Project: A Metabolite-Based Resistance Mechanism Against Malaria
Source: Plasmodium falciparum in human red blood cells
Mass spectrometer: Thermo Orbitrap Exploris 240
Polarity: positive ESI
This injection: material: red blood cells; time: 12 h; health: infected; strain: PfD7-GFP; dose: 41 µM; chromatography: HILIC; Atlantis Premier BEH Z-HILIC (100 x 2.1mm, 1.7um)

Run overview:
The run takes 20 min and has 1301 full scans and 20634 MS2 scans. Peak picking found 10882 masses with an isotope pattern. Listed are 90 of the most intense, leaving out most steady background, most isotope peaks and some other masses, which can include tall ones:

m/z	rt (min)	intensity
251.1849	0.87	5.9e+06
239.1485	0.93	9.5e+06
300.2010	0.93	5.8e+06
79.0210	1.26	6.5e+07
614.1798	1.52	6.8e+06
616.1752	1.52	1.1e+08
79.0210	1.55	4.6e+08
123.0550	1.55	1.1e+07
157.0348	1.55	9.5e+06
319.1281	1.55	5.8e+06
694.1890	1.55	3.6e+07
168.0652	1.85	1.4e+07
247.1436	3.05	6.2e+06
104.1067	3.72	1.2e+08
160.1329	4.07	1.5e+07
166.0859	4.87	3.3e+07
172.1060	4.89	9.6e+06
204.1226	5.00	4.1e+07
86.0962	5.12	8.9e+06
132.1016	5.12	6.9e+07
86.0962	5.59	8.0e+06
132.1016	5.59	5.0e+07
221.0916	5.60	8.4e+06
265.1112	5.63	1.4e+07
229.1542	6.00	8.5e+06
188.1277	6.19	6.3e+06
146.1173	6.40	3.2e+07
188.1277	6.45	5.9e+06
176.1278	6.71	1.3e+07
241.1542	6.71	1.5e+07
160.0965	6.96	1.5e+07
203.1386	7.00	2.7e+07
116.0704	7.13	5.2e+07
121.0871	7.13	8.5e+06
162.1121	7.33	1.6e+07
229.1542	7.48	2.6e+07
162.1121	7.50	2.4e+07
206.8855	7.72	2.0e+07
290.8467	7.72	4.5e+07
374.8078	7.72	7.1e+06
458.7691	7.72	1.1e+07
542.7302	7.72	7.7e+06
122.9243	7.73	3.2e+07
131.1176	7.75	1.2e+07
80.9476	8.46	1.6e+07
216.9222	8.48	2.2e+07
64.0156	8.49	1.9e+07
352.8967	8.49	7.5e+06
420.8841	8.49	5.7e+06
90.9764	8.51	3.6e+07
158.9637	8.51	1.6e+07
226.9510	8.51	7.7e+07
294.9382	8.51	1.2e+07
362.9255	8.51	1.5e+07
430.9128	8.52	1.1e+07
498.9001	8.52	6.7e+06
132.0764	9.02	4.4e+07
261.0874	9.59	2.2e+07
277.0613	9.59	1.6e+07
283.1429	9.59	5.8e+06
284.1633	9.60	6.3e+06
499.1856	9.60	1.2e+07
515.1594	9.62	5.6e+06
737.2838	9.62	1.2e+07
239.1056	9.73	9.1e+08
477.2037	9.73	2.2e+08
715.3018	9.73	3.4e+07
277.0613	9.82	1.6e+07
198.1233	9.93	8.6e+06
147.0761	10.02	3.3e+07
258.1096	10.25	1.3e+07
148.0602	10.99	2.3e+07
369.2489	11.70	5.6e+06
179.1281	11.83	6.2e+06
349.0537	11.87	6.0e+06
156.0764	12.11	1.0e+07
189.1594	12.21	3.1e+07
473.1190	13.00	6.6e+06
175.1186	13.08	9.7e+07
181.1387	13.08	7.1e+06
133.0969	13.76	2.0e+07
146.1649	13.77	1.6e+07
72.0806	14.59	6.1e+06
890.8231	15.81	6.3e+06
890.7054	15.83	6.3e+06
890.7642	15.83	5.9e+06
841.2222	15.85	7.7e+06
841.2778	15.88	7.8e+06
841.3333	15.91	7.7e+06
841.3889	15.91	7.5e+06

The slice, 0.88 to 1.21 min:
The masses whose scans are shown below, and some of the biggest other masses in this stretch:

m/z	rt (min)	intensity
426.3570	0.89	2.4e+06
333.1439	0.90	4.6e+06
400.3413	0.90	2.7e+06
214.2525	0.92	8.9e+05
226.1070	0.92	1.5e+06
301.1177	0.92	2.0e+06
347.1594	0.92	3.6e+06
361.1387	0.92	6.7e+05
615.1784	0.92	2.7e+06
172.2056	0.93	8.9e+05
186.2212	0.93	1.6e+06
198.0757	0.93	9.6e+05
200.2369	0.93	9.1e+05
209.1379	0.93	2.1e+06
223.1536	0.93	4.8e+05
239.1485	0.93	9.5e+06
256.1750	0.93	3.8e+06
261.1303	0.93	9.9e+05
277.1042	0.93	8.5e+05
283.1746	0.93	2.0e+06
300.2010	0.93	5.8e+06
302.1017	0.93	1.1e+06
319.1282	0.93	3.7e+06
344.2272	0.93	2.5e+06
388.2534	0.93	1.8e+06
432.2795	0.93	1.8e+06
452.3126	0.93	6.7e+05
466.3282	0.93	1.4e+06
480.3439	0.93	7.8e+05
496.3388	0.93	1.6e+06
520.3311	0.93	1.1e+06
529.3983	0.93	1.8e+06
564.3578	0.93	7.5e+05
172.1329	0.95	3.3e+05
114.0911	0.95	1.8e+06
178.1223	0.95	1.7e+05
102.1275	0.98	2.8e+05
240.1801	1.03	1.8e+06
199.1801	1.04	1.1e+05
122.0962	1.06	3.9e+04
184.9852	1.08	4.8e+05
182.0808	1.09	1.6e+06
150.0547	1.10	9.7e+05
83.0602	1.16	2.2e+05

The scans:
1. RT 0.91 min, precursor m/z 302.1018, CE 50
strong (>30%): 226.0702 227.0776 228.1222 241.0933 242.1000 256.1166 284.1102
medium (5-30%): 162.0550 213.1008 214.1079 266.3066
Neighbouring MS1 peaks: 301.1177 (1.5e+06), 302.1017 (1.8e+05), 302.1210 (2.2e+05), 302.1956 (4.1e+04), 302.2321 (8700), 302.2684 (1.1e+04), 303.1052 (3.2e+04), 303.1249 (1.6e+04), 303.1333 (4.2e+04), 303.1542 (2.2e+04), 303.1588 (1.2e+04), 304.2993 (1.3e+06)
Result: The ion is C16H16NO5+. Another ion of the same compound would help confirm this. The spectrum may be mixed.

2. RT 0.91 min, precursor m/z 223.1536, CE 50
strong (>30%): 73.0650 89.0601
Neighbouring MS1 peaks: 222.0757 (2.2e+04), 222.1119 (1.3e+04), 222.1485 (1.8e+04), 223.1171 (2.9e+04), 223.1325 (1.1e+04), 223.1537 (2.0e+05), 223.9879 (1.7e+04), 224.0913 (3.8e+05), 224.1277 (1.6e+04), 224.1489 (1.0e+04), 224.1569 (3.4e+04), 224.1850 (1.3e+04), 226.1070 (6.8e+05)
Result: [M+H]+ of C10H22O5, probably 3,6,9,12-Tetraoxatetradecan-1-ol, CCOCCOCCOCCOCCO. A better scan would help confirm this. Estimated probability 0.75.
Chance of each structure for C10H22O5 [M+H]+: 3,6,9,12-Tetraoxatetradecan-1-ol, CCOCCOCCOCCOCCO 75%; not listed 25%
Peaks: 89.0601: C4H9O2+; 73.0650: C4H9O+

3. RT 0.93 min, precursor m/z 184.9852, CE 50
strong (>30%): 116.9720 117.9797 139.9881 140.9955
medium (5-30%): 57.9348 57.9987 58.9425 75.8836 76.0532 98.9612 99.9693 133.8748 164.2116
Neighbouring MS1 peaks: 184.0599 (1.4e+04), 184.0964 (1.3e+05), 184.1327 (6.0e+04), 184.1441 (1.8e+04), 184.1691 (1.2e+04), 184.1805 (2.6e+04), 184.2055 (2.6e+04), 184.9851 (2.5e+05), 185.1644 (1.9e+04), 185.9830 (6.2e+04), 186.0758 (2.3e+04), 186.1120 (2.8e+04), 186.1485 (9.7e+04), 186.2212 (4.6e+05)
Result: Reads as inorganic or metal-containing ion. Estimated probability 0.80.

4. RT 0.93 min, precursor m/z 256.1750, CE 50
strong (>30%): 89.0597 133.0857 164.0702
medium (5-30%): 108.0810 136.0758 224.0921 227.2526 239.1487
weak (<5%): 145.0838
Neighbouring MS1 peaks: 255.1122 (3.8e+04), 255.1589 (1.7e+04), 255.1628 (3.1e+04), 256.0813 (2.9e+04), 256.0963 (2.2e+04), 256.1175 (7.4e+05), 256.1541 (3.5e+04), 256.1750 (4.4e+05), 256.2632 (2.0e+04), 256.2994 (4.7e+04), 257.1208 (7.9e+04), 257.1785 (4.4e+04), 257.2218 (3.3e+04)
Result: Tentatively pentaethylene glycol, OCCOCCOCCOCCOCCO (C10H22O6, [M+NH4]+). Estimated probability 0.60. The spectrum may be mixed.
Chance of each structure for C10H22O6 [M+NH4]+: pentaethylene glycol, OCCOCCOCCOCCOCCO 60%; not listed 40%
Peaks: 239.1487: C10H23O6+; 133.0857: C6H13O3+; 89.0597: C4H9O2+

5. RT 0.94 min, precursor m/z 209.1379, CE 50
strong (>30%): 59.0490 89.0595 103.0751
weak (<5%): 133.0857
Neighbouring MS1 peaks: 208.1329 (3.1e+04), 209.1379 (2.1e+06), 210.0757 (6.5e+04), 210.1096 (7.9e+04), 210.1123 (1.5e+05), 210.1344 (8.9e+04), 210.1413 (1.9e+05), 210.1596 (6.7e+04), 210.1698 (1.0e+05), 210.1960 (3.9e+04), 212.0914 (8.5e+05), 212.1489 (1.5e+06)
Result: [M+H]+ of C9H20O5, probably COCCOCCOCCOCCO. Estimated probability 0.82.
Chance of each structure for C9H20O5 [M+H]+: COCCOCCOCCOCCO 82%; not listed 18%
Peaks: 103.0751: C5H11O2+; 89.0595: C4H9O2+; 59.0490: C3H7O+

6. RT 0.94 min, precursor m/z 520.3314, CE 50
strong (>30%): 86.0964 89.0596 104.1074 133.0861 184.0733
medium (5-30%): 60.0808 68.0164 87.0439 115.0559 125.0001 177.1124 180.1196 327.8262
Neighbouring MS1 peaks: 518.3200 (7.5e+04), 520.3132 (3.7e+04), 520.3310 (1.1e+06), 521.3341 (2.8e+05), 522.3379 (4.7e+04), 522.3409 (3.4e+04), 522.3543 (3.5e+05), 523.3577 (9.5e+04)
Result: Fragments with one fitting formula: 133.0861 C6H13O3+, 104.1074 C5H14NO+, 89.0596 C4H9O2+, 87.0439 C4H7O2+, 86.0964 C5H12N+, 60.0808 C3H10N+. Formula: undetermined. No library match.

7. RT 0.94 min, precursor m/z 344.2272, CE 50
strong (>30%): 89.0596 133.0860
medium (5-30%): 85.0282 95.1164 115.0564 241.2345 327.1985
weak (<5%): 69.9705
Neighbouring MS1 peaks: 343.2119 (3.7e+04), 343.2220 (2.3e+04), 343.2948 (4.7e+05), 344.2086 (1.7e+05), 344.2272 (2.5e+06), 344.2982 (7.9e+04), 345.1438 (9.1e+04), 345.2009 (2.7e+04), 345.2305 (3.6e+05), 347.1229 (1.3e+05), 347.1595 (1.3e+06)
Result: [M+NH4]+ of C14H30O8: heptaethylene glycol, OCCOCCOCCOCCOCCOCCOCCO. Estimated probability 0.91.
Chance of each structure for C14H30O8 [M+NH4]+: heptaethylene glycol, OCCOCCOCCOCCOCCOCCOCCO 91%; not listed 9%
Peaks: 133.0860: C6H13O3+; 89.0596: C4H9O2+; 85.0282: C4H5O2+

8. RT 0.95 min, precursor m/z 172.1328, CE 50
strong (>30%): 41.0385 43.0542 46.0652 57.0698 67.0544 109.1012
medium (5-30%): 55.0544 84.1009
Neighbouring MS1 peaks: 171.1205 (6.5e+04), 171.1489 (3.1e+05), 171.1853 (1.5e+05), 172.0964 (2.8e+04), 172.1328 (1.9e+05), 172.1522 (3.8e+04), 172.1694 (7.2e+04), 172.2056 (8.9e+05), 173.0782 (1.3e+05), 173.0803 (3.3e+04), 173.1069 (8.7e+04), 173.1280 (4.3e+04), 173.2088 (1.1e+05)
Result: Ion C9H18NO2+, likely [M+H]+ of C9H17NO2; structure open. Estimated probability 0.98.
Chance of each structure for C9H17NO2 [M+H]+: gabapentin, NCC1(CC(=O)O)CCCCC1 9%; NC(CC1CCCCC1)C(=O)O 4%; 5-butylpyrrolidine-2-carboxylic acid, CCCCC1CCC(C(=O)O)N1 3%; not listed 84%
Peaks: 109.1012: C8H13+; 67.0544: C5H7+; 57.0698: C4H9+; 55.0544: C4H7+; 46.0652: C2H8N+; 43.0542: C3H7+; 41.0385: C3H5+

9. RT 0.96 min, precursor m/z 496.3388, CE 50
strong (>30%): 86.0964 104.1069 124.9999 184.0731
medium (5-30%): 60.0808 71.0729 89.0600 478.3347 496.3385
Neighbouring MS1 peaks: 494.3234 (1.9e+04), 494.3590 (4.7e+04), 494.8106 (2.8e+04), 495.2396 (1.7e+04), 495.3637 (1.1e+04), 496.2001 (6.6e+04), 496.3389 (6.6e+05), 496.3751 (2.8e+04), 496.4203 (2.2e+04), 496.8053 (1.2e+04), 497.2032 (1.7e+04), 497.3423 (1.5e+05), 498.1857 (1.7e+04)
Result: Level 3: LPC 16:0 | C24H50NO7P | [M+H]+. The spectrum gives chain length, not branching or attachment site.
Peaks: 496.3385: C24H51NO7P+ precursor; 184.0731: C5H15NO4P+; 124.9999: C2H6O4P+; 104.1069: C5H14NO+; 86.0964: C5H12N+; 60.0808: C3H10N+

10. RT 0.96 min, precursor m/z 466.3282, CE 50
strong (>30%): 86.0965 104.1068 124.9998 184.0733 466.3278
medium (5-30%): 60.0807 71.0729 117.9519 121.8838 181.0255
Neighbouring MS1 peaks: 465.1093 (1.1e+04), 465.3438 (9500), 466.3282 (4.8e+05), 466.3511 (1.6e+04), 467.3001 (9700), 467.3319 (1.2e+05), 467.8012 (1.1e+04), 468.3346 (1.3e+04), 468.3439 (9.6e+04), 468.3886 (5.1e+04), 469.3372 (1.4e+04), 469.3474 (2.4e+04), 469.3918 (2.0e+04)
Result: Lipid LPC O-15:1 (C23H48NO6P, [M+H]+); chains and positions are not fixed. Estimated probability 0.98.
Peaks: 466.3278: C23H49NO6P+ precursor; 184.0733: C5H15NO4P+; 181.0255: C5H10O5P+; 124.9998: C2H6O4P+; 104.1068: C5H14NO+; 86.0965: C5H12N+; 60.0807: C3H10N+

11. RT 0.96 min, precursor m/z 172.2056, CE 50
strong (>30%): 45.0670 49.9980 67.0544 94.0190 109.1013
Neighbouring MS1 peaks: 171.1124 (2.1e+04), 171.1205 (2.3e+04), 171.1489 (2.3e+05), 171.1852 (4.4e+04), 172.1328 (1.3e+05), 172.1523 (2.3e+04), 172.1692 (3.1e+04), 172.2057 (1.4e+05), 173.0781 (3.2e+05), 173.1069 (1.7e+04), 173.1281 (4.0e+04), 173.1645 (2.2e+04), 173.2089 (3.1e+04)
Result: The ion is C11H26N+. Some main peaks are unassigned, so the spectrum may be mixed. The spectrum may be mixed.

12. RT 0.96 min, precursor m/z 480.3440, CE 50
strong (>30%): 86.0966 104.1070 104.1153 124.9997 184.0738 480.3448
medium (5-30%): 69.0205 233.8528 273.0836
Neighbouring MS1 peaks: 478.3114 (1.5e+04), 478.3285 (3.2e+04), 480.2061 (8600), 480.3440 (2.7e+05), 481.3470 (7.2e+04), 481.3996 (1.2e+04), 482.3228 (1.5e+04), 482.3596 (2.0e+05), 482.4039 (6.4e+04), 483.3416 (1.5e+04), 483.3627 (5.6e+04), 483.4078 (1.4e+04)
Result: Ion C24H51NO6P+, likely [M+H]+ of C24H50NO6P; structure open. Estimated probability 0.93.
Peaks: 480.3448: C24H51NO6P+ precursor; 184.0738: C5H15NO4P+; 124.9997: C2H6O4P+; 104.1070: C5H14NO+; 86.0966: C5H12N+

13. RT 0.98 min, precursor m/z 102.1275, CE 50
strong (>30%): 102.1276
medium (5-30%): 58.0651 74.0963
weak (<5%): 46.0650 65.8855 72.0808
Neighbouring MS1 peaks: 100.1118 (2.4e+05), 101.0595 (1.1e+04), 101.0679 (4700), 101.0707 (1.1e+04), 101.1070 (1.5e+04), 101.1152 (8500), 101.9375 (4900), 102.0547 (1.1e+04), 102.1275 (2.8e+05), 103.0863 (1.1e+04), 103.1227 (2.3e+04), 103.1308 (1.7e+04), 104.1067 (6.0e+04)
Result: Ion C6H16N+, likely [M+H]+ of C6H15N; structure open. Estimated probability 0.88.
Chance of each structure for C6H15N [M+H]+: Triethylamine, CCN(CC)CC 41%; hexylamine, CCCCCCN 28%; 2-hexanamine, CCCCC(C)N 4%; not listed 27%
Peaks: 102.1276: C6H16N+ precursor; 74.0963: C4H12N+; 72.0808: C4H10N+; 58.0651: C3H8N+; 46.0650: C2H8N+

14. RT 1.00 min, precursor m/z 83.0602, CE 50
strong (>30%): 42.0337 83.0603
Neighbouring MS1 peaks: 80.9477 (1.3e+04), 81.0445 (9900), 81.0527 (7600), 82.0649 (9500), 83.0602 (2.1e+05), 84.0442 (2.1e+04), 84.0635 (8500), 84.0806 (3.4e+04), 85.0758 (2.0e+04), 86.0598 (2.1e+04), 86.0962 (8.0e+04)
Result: The ion is C4H7N2+. Estimated probability 0.99.
Peaks: 83.0603: C4H7N2+ precursor; 42.0337: C2H4N+

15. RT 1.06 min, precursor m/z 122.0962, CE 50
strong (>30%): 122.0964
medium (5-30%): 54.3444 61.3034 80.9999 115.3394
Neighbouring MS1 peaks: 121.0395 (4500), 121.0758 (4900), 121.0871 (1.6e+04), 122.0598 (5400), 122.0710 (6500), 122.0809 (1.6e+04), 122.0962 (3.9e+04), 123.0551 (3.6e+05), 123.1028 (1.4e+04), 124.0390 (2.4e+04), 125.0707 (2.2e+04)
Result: Tentative composition C8H12N+. Another ion of the same compound would help confirm this.

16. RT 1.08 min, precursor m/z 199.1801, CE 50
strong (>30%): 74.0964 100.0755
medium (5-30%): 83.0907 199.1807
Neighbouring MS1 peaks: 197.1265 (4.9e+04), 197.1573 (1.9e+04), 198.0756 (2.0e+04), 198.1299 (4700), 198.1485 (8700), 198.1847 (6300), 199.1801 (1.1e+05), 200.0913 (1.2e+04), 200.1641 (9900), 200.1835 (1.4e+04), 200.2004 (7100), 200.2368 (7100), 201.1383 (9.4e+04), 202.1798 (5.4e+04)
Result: Ion C11H23N2O+, likely [M+H]+ of C11H22N2O; structure open. Estimated probability 0.92.
Chance of each structure for C11H22N2O [M+H]+: 3-cyclohexyl-1,1-diethylurea, CCN(CC)C(=O)NC1CCCCC1 40%; not listed 60%
Peaks: 199.1807: C11H23N2O+ precursor; 100.0755: C5H10NO+; 74.0964: C4H12N+

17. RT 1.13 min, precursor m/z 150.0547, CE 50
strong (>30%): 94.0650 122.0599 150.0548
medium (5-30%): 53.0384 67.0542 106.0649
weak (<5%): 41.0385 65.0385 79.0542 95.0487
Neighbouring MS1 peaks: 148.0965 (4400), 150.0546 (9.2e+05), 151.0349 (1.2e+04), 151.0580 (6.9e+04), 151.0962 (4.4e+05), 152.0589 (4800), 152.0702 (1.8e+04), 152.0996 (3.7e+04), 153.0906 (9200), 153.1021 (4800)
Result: The ion is C8H8NO2+. Estimated probability 1.00.
Peaks: 150.0548: C8H8NO2+ precursor; 122.0599: C7H8NO+; 106.0649: C7H8N+; 94.0650: C6H8N+; 79.0542: C6H7+; 67.0542: C5H7+; 65.0385: C5H5+; 53.0384: C4H5+

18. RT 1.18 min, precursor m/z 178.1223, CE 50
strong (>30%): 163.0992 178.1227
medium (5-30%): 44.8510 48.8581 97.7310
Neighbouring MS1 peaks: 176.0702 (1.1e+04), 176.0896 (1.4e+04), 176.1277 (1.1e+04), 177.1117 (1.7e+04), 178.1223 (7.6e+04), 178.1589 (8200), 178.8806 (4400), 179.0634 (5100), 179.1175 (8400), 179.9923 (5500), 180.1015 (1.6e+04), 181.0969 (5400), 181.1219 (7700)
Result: Ion C11H16NO+, likely [M+H]+ of C11H15NO; structure open. A better scan would help confirm this. Estimated probability 0.84.
Peaks: 178.1227: C11H16NO+ precursor; 163.0992: C10H13NO+•

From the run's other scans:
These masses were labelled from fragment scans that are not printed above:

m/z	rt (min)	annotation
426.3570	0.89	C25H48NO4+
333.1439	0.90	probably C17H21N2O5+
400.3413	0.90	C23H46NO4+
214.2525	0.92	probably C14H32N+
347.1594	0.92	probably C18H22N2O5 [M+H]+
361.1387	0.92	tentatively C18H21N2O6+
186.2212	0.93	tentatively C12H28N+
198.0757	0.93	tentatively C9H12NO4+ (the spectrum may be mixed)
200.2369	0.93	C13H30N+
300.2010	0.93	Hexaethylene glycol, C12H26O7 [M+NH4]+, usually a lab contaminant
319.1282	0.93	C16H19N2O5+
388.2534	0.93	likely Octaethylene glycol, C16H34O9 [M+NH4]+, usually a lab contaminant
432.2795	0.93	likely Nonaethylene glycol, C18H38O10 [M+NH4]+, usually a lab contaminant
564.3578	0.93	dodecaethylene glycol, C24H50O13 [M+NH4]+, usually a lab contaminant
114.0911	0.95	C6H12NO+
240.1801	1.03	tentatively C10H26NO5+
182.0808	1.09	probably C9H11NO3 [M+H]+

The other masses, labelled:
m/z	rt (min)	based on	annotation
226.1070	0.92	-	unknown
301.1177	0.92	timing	probably [M+H-H2O]+ of the molecule that gives 319.1282 (C16H18N2O5)
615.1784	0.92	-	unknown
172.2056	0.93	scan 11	probably C11H26N+ (the spectrum may be mixed)
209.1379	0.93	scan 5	likely COCCOCCOCCOCCO, C9H20O5 [M+H]+, usually a lab contaminant
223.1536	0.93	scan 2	likely 3,6,9,12-Tetraoxatetradecan-1-ol, C10H22O5 [M+H]+, usually a lab contaminant
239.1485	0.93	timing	probably [M+H]+ of the molecule that gives 256.1750 (tentatively pentaethylene glycol), usually a lab contaminant
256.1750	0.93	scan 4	tentatively pentaethylene glycol, C10H22O6 [M+NH4]+ (the spectrum may be mixed), usually a lab contaminant
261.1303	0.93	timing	probably [M+Na]+ of the molecule that gives 256.1750 (tentatively pentaethylene glycol), usually a lab contaminant
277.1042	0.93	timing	probably [M+K]+ of the molecule that gives 256.1750 (tentatively pentaethylene glycol), usually a lab contaminant
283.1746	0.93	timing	probably [M+H]+ of the molecule that gives 300.2010 (Hexaethylene glycol), usually a lab contaminant
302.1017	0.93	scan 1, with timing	probably [M+H-NH3]+ of the molecule that gives 319.1282 (C16H18N2O5)
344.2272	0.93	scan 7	heptaethylene glycol, C14H30O8 [M+NH4]+, usually a lab contaminant
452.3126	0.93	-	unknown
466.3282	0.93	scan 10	LPC O-15:1, C23H48NO6P [M+H]+
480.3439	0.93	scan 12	probably C24H50NO6P [M+H]+
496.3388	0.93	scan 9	LPC 16:0, C24H50NO7P [M+H]+
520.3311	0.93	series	probably a PEG-type polymer or detergent, in a series with steps of C2H4O
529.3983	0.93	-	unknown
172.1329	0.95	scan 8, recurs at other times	probably C9H17NO2 [M+H]+ (perhaps background, or a peak's tail)
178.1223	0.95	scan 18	probably C11H15NO [M+H]+
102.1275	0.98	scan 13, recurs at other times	probably C6H15N [M+H]+ (perhaps background, or a peak's tail)
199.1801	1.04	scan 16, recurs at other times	probably C11H22N2O [M+H]+ (perhaps background, or a peak's tail)
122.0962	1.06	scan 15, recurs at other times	tentatively C8H12N+ (perhaps background, or a peak's tail)
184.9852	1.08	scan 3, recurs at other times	probably an inorganic or metal-containing ion (perhaps background, or a peak's tail)
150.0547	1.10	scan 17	C8H8NO2+
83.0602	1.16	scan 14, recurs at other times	C4H7N2+ (perhaps background, or a peak's tail)

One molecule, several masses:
- At 0.93 min, 2 masses probably come from one molecule, Hexaethylene glycol (C12H26O7), usually a lab contaminant: 300.2010 [M+NH4]+ and 283.1746 [M+H]+.
- At 0.93 min, 4 masses probably come from one molecule, tentatively pentaethylene glycol (C10H22O6), usually a lab contaminant: 256.1750 [M+NH4]+, 239.1485 [M+H]+, 261.1303 [M+Na]+ and 277.1042 [M+K]+.
- At 0.93 min, 3 masses probably come from one molecule, C16H18N2O5: 319.1282 [M+H]+, 301.1177 [M+H-H2O]+ and 302.1017 [M+H-NH3]+.